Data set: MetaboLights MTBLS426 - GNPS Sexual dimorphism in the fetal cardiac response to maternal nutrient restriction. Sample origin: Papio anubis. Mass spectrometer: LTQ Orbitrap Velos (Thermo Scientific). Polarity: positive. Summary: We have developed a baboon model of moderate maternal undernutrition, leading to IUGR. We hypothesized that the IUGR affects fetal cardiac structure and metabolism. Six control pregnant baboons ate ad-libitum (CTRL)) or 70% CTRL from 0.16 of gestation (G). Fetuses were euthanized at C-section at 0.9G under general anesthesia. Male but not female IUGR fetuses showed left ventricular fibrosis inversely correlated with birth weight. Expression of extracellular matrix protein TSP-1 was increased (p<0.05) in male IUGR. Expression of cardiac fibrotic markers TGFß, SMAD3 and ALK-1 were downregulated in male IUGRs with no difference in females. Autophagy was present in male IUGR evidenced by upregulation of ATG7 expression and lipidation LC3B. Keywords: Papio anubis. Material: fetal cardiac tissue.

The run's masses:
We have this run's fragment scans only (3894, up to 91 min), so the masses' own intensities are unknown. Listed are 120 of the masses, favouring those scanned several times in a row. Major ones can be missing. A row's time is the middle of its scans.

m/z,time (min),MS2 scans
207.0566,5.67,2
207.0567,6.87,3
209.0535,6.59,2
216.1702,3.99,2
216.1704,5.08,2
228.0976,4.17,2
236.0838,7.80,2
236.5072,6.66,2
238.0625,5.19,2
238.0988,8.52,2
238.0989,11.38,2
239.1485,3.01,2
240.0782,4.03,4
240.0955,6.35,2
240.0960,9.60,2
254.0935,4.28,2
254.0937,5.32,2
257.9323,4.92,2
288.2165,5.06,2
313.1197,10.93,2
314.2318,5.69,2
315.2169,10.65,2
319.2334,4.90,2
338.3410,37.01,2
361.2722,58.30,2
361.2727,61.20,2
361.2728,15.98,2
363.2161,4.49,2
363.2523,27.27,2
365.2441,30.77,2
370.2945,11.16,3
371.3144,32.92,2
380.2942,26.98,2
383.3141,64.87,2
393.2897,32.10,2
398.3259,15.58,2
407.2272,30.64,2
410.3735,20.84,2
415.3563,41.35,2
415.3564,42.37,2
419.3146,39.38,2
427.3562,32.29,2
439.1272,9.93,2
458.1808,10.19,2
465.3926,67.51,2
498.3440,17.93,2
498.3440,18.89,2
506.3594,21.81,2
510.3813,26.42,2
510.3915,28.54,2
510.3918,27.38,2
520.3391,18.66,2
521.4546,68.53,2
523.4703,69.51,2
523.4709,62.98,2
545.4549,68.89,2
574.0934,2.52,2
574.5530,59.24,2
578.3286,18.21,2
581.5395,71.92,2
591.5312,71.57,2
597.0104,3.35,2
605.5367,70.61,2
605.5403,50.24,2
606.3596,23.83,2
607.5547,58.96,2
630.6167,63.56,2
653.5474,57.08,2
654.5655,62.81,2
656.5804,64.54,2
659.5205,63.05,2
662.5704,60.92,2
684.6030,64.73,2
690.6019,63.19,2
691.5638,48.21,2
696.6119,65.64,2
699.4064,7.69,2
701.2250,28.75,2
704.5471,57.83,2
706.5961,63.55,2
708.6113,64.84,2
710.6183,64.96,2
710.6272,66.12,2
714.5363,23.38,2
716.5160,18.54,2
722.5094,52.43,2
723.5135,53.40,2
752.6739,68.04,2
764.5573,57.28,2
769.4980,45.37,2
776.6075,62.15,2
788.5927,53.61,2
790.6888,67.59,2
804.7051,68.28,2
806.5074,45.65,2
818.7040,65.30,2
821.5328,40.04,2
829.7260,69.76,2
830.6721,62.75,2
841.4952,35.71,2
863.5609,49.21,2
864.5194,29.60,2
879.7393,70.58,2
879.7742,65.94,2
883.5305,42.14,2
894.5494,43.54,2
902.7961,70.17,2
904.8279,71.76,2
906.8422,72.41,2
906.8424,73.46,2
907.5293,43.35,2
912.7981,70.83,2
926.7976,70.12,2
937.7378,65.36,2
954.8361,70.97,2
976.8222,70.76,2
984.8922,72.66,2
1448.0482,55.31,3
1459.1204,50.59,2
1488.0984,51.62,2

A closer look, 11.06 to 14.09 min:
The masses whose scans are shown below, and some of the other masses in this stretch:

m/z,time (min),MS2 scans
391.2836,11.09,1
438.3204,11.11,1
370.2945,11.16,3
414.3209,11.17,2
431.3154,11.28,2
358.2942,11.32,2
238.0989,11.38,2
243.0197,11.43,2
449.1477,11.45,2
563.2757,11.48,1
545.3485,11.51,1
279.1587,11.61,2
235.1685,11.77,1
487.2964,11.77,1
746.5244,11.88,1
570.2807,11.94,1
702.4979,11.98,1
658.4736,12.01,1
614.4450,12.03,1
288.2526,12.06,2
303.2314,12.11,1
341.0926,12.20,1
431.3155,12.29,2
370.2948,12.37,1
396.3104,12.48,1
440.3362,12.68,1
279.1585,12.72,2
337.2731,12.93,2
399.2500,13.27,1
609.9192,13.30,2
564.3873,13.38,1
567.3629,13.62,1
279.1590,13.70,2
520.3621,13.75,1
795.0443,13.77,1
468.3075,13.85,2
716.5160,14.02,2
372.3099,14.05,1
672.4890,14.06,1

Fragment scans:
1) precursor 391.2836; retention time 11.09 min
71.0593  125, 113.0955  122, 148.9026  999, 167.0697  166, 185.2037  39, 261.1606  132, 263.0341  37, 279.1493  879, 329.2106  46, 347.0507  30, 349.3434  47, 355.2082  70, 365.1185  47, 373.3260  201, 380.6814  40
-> Best ion formula, uncertain: C24H39O4+. Some main peaks are unassigned, so the spectrum may be mixed.

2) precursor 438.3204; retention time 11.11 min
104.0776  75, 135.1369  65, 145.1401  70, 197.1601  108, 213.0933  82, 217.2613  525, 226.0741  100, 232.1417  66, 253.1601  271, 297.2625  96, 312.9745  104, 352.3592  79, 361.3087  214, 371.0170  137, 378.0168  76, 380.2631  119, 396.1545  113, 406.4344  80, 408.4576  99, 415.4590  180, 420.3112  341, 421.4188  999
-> Best ion formula, uncertain: C25H44NO5+. Some main peaks are unassigned, so the spectrum may be mixed.

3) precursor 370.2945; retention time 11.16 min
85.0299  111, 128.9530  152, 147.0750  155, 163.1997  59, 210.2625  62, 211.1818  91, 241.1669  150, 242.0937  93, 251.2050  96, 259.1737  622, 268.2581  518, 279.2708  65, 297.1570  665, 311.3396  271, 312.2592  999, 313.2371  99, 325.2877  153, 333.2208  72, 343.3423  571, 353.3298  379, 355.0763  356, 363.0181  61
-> Best ion formula, uncertain: C21H40NO4+. Some main peaks are unassigned, so the spectrum may be mixed.

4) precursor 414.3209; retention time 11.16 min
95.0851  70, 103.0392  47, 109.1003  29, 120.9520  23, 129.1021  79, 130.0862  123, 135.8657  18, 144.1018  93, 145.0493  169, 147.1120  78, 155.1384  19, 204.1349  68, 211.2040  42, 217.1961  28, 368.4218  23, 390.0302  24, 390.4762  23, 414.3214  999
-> Best ion formula, uncertain: C23H44NO5+. Estimated probability 0.85.
Possible structures for C23H40O5 [M+NH4]+ (probability):
- Pimilprost, CCCCC(C)CC(O)C=CC1C(O)CC2CC(CCOCC(=O)OC)CC21, p=0.17
- not listed, p=0.83
Peaks:
- 95.0851 C7H11+
- 103.0392 C4H7O3+
- 109.1003 C8H13+
- 130.0862 C6H12NO2+
- 144.1018 C7H14NO2+
- 145.0493 C6H9O4+
- 414.3214 precursor

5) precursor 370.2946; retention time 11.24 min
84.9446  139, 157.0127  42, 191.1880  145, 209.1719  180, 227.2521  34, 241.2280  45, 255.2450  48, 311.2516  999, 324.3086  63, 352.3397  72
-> Composition C21H40NO4+; not identified further. This scan alone may not settle the call. Some main peaks are unassigned, so the spectrum may be mixed.

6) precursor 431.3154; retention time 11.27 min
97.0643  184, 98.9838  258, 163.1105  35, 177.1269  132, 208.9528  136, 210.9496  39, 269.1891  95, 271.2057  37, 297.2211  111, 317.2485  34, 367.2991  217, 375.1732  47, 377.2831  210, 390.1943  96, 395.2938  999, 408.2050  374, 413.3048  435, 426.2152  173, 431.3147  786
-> [M+H]+ of C27H42O4: CC(CCCC(C)C1CCC2C3C(O)CC4=CC(=O)CCC4(C)C3CCC12C)C(=O)O, or an isomer much like it. Estimated probability 0.91.
Possible structures for C27H42O4 [M+H]+ (probability):
- CC(CCCC(C)C1CCC2C3C(O)CC4=CC(=O)CCC4(C)C3CCC12C)C(=O)O, p=0.41
- CC(CCCC(C)C1C(O)CC2C3CC=C4CC(=O)CCC4(C)C3CCC21C)C(=O)O, p=0.03
- not listed, p=0.56
Peaks:
- 97.0643 C6H9O+
- 177.1269 C12H17O+
- 269.1891 C19H25O+ loss of C8H18O3
- 297.2211 C21H29O+ loss of C6H14O3
- 367.2991 C26H39O+ loss of CH2O2 + H2O
- 377.2831 C27H37O+ loss of 3 H2O
- 395.2938 C27H39O2+ loss of 2 H2O
- 413.3048 C27H41O3+ loss of H2O
- 431.3147 precursor

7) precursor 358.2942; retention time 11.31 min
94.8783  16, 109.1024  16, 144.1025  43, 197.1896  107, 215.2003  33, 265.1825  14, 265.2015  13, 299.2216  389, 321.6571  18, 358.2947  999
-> Composition C20H40NO4+; not identified further. Estimated probability 0.99.
Peaks:
- 144.1025 C7H14NO2+
- 197.1896 C13H25O+ loss of C7H15NO3
- 215.2003 C13H27O2+ loss of C7H13NO2
- 299.2216 C17H31O4+ loss of C3H9N
- 358.2947 precursor

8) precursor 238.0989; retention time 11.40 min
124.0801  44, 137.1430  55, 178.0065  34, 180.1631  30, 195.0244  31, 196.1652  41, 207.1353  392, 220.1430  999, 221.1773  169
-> Composition C13H17ClNO+; not identified further. This scan alone may not settle the call. Some main peaks are unassigned, so the spectrum may be mixed.

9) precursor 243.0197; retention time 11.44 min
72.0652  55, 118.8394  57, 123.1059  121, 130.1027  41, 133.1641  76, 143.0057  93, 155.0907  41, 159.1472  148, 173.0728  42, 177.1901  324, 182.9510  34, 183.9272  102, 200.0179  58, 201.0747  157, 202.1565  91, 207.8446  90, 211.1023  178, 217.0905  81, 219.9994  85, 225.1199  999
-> Likely inorganic or metal-containing ion. This scan alone may not settle the call. Estimated probability 0.78.

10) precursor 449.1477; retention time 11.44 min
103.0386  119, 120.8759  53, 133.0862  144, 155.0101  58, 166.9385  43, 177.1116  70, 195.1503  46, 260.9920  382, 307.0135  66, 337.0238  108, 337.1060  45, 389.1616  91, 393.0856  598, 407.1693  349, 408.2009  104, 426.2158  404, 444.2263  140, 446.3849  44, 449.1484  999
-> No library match. Formula: undetermined. Neutral losses: C4H8 to 393.0856. Fragments with one fitting formula: 133.0862 C6H13O3+, 103.0386 C4H7O3+.

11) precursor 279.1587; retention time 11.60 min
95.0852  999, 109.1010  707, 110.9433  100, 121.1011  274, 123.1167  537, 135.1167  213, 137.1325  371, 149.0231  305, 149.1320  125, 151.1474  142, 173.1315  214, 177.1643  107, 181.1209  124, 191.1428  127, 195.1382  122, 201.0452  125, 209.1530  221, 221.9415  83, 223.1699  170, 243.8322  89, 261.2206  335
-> Likely formula C16H22O4 ([M+H]+, ion C16H23O4+). Estimated probability 0.95.
Peaks:
- 95.0852 C7H11+ loss of C9H12O4
- 109.1010 C8H13+ loss of C8H10O4
- 121.1011 C9H13+ loss of C7H10O4
- 123.1167 C9H15+ loss of C7H8O4
- 135.1167 C10H15+ loss of C6H8O4
- 137.1325 C10H17+ loss of C6H6O4
- 149.0231 C8H5O3+ loss of C8H18O
- 149.1320 C11H17+ loss of C5H6O4
- 151.1474 C11H19+ loss of C5H4O4
- 173.1315 C13H17+ loss of C3H6O4
- 177.1643 C13H21+ loss of C3H2O4
- 191.1428 C13H19O+ loss of C3H4O3
- 195.1382 C12H19O2+ loss of C4H4O2
- 209.1530 C13H21O2+ loss of C3H2O2
- 223.1699 C14H23O2+ loss of C2O2

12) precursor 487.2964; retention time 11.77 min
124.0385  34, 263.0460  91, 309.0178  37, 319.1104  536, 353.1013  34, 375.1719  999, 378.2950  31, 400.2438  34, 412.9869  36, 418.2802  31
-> Likely formula C29H43O4P ([M+H]+, ion C29H44O4P+). Estimated probability 0.91.
Possible structures for C29H43O4P [M+H]+ (probability):
- CC(C)(C)c1cc2c(c(C(C)(C)C)c1)OP(=O)(O)Oc1c(cc(C(C)(C)C)cc1C(C)(C)C)C2, p=0.32
- CC(C)(C)c1ccc2c(C(C)(C)C)c1Cc1c(C(C)(C)C)ccc(c1C(C)(C)C)OP(=O)(O)O2, p=0.04
- COP1(=O)Oc2c(cc(C(C)(C)C)cc2C(C)(C)C)-c2cc(C(C)(C)C)cc(C(C)(C)C)c2O1, p=0.04
- CC(C)(C)c1cc2c(c(C(C)(C)C)c1)Cc1c(cc(C(C)(C)C)cc1C(C)(C)C)OP(=O)(O)O2, p=0.04
- not listed, p=0.56
Peaks:
- 263.0460 C13H12O4P+
- 319.1104 C17H20O4P+ loss of C12H24
- 375.1719 C21H28O4P+ loss of C8H16

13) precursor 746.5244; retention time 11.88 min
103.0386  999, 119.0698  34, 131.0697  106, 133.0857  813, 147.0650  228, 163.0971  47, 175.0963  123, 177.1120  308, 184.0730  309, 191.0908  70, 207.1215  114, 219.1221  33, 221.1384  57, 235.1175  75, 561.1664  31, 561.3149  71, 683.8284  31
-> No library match. Formula: undetermined. Fragments with one fitting formula: 133.0857 C6H13O3+, 103.0386 C4H7O3+.

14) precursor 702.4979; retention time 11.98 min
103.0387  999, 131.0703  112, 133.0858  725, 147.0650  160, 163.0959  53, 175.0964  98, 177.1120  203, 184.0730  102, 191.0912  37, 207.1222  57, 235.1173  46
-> Likely formula C34H68O13 ([M+NH4]+, ion C34H72NO13+). Estimated probability 0.98.
Possible structures for C34H68O13 [M+NH4]+ (probability):
- CCCCCCCCOCCOCCOCCOCCOCCOCCOCCOCCOCCOCCOCC(=O)OC(C)(C)C, p=0.19
- CCCCCCCCCCCCOCCOCCOCCOCCOCCOCCOCCOCCOCCOCCOCC(=O)O, p=0.10
- CCCCCCCCCCCCOC(=O)COCCOCCOCCOCCOCCOCCOCCOCCOCCOCCO (in silico), p=0.03
- not listed, p=0.68
Peaks:
- 103.0387 C4H7O3+
- 131.0703 C6H11O3+
- 133.0858 C6H13O3+
- 147.0650 C6H11O4+
- 163.0959 C7H15O4+
- 175.0964 C8H15O4+
- 177.1120 C8H17O4+
- 207.1222 C9H19O5+
- 235.1173 C10H19O6+

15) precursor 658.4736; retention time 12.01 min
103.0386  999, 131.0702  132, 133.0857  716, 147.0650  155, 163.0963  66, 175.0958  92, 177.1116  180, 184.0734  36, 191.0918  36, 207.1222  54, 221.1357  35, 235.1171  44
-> Likely formula C32H64O12 ([M+NH4]+, ion C32H68NO12+). Estimated probability 0.98. Class: Carboxylic acids and derivatives.
Possible structures for C32H64O12 [M+NH4]+ (probability):
- CCCCCCCCCCCCOCCOCCOCCOCCOCCOCCOCCOCCOCCOCC(=O)O, p=0.16
- CCCCCCCCOCCOCCOCCOCCOCCOCCOCCOCCOCCOCC(=O)OC(C)(C)C, p=0.13
- CCCCCCCCCCCCOC(=O)COCCOCCOCCOCCOCCOCCOCCOCCOCCO (in silico), p=0.04
- not listed, p=0.67
Peaks:
- 103.0386 C4H7O3+
- 131.0702 C6H11O3+
- 133.0857 C6H13O3+
- 147.0650 C6H11O4+
- 163.0963 C7H15O4+
- 175.0958 C8H15O4+
- 177.1116 C8H17O4+
- 207.1222 C9H19O5+
- 235.1171 C10H19O6+

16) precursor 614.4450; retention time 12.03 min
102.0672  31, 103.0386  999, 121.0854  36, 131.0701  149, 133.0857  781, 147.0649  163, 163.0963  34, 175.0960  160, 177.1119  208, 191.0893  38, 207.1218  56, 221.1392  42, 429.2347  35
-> Likely formula C30H60O11 ([M+NH4]+, ion C30H64NO11+). Estimated probability 0.99. Class: Carboxylic acids and derivatives.
Possible structures for C30H60O11 [M+NH4]+ (probability):
- CCCCCCCCCCCCOCCOCCOCCOCCOCCOCCOCCOCCOCC(=O)O, p=0.23
- CCCCCCCCOCCOCCOCCOCCOCCOCCOCCOCCOCC(=O)OC(C)(C)C, p=0.19
- not listed, p=0.58
Peaks:
- 103.0386 C4H7O3+
- 131.0701 C6H11O3+
- 133.0857 C6H13O3+
- 147.0649 C6H11O4+
- 175.0960 C8H15O4+
- 177.1119 C8H17O4+
- 207.1218 C9H19O5+
- 221.1392 C10H21O5+

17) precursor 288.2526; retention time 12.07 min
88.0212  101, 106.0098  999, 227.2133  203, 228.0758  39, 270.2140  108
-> Composition C16H34NO3+; not identified further. This scan alone may not settle the call. Some main peaks are unassigned, so the spectrum may be mixed.

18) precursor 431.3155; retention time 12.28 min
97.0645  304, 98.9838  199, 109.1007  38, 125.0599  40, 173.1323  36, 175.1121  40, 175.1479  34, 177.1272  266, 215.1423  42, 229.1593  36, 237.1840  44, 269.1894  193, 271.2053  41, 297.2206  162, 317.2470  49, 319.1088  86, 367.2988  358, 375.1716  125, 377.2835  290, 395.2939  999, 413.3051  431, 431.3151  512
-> [M+H]+ of C27H42O4; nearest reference CC(CCCC(C)C1CCC2C3C(O)CC4=CC(=O)CCC4(C)C3CCC12C)C(=O)O, or a close isomer.
Peaks:
- 97.0645 C6H9O+
- 109.1007 C8H13+
- 125.0599 C7H9O2+
- 173.1323 C13H17+
- 175.1121 C12H15O+
- 177.1272 C12H17O+
- 215.1423 C15H19O+
- 229.1593 C16H21O+
- 237.1840 C15H25O2+ loss of C12H18O2
- 269.1894 C19H25O+ loss of C8H18O3
- 271.2053 C19H27O+ loss of C8H16O3
- 297.2206 C21H29O+ loss of C6H14O3
- 317.2470 C21H33O2+ loss of C6H10O2
- 367.2988 C26H39O+ loss of CH2O2 + H2O
- 377.2835 C27H37O+ loss of 3 H2O
- 395.2939 C27H39O2+ loss of 2 H2O
- 413.3051 C27H41O3+ loss of H2O
- 431.3151 precursor

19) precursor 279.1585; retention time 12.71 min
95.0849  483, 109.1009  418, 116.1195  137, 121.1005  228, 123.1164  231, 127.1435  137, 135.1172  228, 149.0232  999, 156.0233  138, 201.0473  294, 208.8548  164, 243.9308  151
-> Likely formula C16H22O4 ([M+H]+, ion C16H23O4+). Estimated probability 0.95.
Peaks:
- 95.0849 C7H11+ loss of C9H12O4
- 109.1009 C8H13+ loss of C8H10O4
- 121.1005 C9H13+ loss of C7H10O4
- 123.1164 C9H15+ loss of C7H8O4
- 135.1172 C10H15+ loss of C6H8O4
- 149.0232 C8H5O3+ loss of C8H18O

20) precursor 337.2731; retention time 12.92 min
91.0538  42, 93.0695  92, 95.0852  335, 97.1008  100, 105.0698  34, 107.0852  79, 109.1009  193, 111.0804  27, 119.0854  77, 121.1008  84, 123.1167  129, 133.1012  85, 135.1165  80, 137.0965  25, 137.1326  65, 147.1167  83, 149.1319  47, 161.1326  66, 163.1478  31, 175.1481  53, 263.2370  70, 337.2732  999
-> Composition C21H37O3+; not identified further. Estimated probability 1.00.
Peaks:
- 91.0538 C7H7+
- 93.0695 C7H9+
- 95.0852 C7H11+
- 97.1008 C7H13+
- 105.0698 C8H9+
- 107.0852 C8H11+
- 109.1009 C8H13+
- 111.0804 C7H11O+
- 119.0854 C9H11+
- 121.1008 C9H13+
- 123.1167 C9H15+
- 133.1012 C10H13+
- 135.1165 C10H15+
- 137.0965 C9H13O+
- 137.1326 C10H17+
- 147.1167 C11H15+ loss of C10H22O3
- 149.1319 C11H17+ loss of C10H20O3
- 161.1326 C12H17+ loss of C9H20O3
- 163.1478 C12H19+ loss of C9H18O3
- 175.1481 C13H19+ loss of C8H18O3
- 263.2370 C18H31O+ loss of C3H6O2
- 337.2732 precursor

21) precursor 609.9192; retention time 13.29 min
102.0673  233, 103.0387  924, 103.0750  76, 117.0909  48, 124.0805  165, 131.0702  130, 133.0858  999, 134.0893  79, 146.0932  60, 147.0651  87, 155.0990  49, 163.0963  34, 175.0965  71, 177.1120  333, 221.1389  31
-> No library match. Formula: undetermined. Fragments with one fitting formula: 133.0858 C6H13O3+, 131.0702 C6H11O3+, 103.0387 C4H7O3+.

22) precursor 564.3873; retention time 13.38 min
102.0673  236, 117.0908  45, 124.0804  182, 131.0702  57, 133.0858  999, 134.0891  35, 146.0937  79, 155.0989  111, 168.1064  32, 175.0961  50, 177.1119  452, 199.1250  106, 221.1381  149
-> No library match. Formula: undetermined. Fragments with one fitting formula: 133.0858 C6H13O3+, 131.0702 C6H11O3+.

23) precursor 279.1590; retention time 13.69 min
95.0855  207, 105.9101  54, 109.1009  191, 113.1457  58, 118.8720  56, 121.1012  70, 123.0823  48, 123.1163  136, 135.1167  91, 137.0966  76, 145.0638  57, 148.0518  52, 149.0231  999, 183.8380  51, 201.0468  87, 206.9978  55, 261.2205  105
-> Likely formula C16H22O4 ([M+H]+, ion C16H23O4+). Estimated probability 0.98.
Peaks:
- 95.0855 C7H11+ loss of C9H12O4
- 109.1009 C8H13+ loss of C8H10O4
- 121.1012 C9H13+ loss of C7H10O4
- 123.1163 C9H15+ loss of C7H8O4
- 135.1167 C10H15+ loss of C6H8O4
- 137.0966 C9H13O+ loss of C7H10O3
- 145.0638 C10H9O+ loss of C6H14O3
- 149.0231 C8H5O3+ loss of C8H18O

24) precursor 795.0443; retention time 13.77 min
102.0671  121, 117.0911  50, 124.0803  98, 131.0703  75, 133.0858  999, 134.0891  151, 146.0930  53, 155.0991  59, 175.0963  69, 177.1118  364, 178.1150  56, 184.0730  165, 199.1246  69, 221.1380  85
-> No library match. Formula: undetermined. Fragments with one fitting formula: 133.0858 C6H13O3+, 131.0703 C6H11O3+, 117.0911 C6H13O2+.

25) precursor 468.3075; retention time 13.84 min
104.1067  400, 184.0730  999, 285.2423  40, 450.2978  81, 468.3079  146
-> LPC 14:0, C22H46NO7P, [M+H]+; lysophosphatidylcholine by its class-specific fragments.
Peaks:
- 104.1067 C5H14NO+
- 184.0730 C5H15NO4P+
- 450.2978 C22H45NO6P+ loss of H2O
- 468.3079 precursor

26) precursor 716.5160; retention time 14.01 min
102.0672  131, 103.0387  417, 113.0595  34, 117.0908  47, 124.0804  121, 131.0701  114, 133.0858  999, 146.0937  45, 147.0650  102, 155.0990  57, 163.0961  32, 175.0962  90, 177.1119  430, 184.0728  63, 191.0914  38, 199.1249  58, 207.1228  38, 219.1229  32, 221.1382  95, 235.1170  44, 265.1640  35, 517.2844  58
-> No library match. Formula: undetermined. Fragments with one fitting formula: 133.0858 C6H13O3+, 131.0701 C6H11O3+, 103.0387 C4H7O3+.

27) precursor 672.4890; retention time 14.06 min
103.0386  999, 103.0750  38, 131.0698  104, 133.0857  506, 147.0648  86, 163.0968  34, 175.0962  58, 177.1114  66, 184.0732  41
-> Likely formula C33H66O12 ([M+NH4]+, ion C33H70NO12+). Estimated probability 0.97.
Possible structures for C33H66O12 [M+NH4]+ (probability):
- CCCCCCCCCCCCCOCCOCCOCCOCCOCCOCCOCCOCCOCCOCC(=O)O, p=0.18
- CCCCCCCCCCCCCOC(=O)COCCOCCOCCOCCOCCOCCOCCOCCOCCO (in silico), p=0.04
- not listed, p=0.78
Peaks:
- 103.0386 C4H7O3+
- 131.0698 C6H11O3+
- 133.0857 C6H13O3+
- 147.0648 C6H11O4+
- 175.0962 C8H15O4+
- 177.1114 C8H17O4+

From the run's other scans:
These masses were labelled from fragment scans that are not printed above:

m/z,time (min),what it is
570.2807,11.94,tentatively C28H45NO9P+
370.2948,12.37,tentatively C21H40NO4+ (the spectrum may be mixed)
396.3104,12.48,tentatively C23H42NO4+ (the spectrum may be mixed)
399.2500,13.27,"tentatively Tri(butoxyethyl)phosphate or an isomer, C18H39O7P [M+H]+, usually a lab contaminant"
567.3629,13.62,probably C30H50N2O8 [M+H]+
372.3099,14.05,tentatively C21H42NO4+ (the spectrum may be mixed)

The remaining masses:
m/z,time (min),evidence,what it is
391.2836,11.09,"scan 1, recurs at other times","tentatively C24H39O4+ (the spectrum may be mixed) (perhaps background, or a peak's tail)"
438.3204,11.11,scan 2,tentatively C25H44NO5+ (the spectrum may be mixed)
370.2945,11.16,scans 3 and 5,tentatively C21H40NO4+ (the spectrum may be mixed)
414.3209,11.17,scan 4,tentatively C23H44NO5+
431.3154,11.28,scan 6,"CC(CCCC(C)C1CCC2C3C(O)CC4=CC(=O)CCC4(C)C3CCC12C)C(=O)O or an isomer, C27H42O4 [M+H]+"
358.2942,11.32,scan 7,C20H40NO4+
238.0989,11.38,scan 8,probably C13H17ClNO+ (the spectrum may be mixed)
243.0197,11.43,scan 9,probably an inorganic or metal-containing ion
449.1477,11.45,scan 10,unlabelled
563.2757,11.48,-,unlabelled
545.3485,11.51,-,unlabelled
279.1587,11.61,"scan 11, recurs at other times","probably C16H22O4 [M+H]+ (perhaps background, or a peak's tail)"
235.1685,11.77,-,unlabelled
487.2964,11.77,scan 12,probably C29H43O4P [M+H]+
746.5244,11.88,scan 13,unlabelled
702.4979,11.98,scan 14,probably C34H68O13 [M+NH4]+
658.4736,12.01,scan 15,probably C32H64O12 [M+NH4]+
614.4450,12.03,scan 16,probably C30H60O11 [M+NH4]+
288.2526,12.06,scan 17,probably C16H34NO3+ (the spectrum may be mixed)
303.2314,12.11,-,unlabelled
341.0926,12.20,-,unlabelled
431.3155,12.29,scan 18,"tentatively CC(CCCC(C)C1CCC2C3C(O)CC4=CC(=O)CCC4(C)C3CCC12C)C(=O)O or an isomer, C27H42O4 [M+H]+"
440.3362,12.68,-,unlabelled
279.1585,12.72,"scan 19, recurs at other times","probably C16H22O4 [M+H]+ (perhaps background, or a peak's tail)"
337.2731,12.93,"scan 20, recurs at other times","C21H37O3+ (perhaps background, or a peak's tail)"
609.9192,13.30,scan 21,unlabelled
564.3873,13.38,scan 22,unlabelled
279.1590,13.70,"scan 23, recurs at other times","probably C16H22O4 [M+H]+ (perhaps background, or a peak's tail)"
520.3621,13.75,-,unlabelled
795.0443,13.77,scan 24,unlabelled
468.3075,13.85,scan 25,"LPC 14:0, C22H46NO7P [M+H]+"
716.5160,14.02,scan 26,unlabelled
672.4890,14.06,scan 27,probably C33H66O12 [M+NH4]+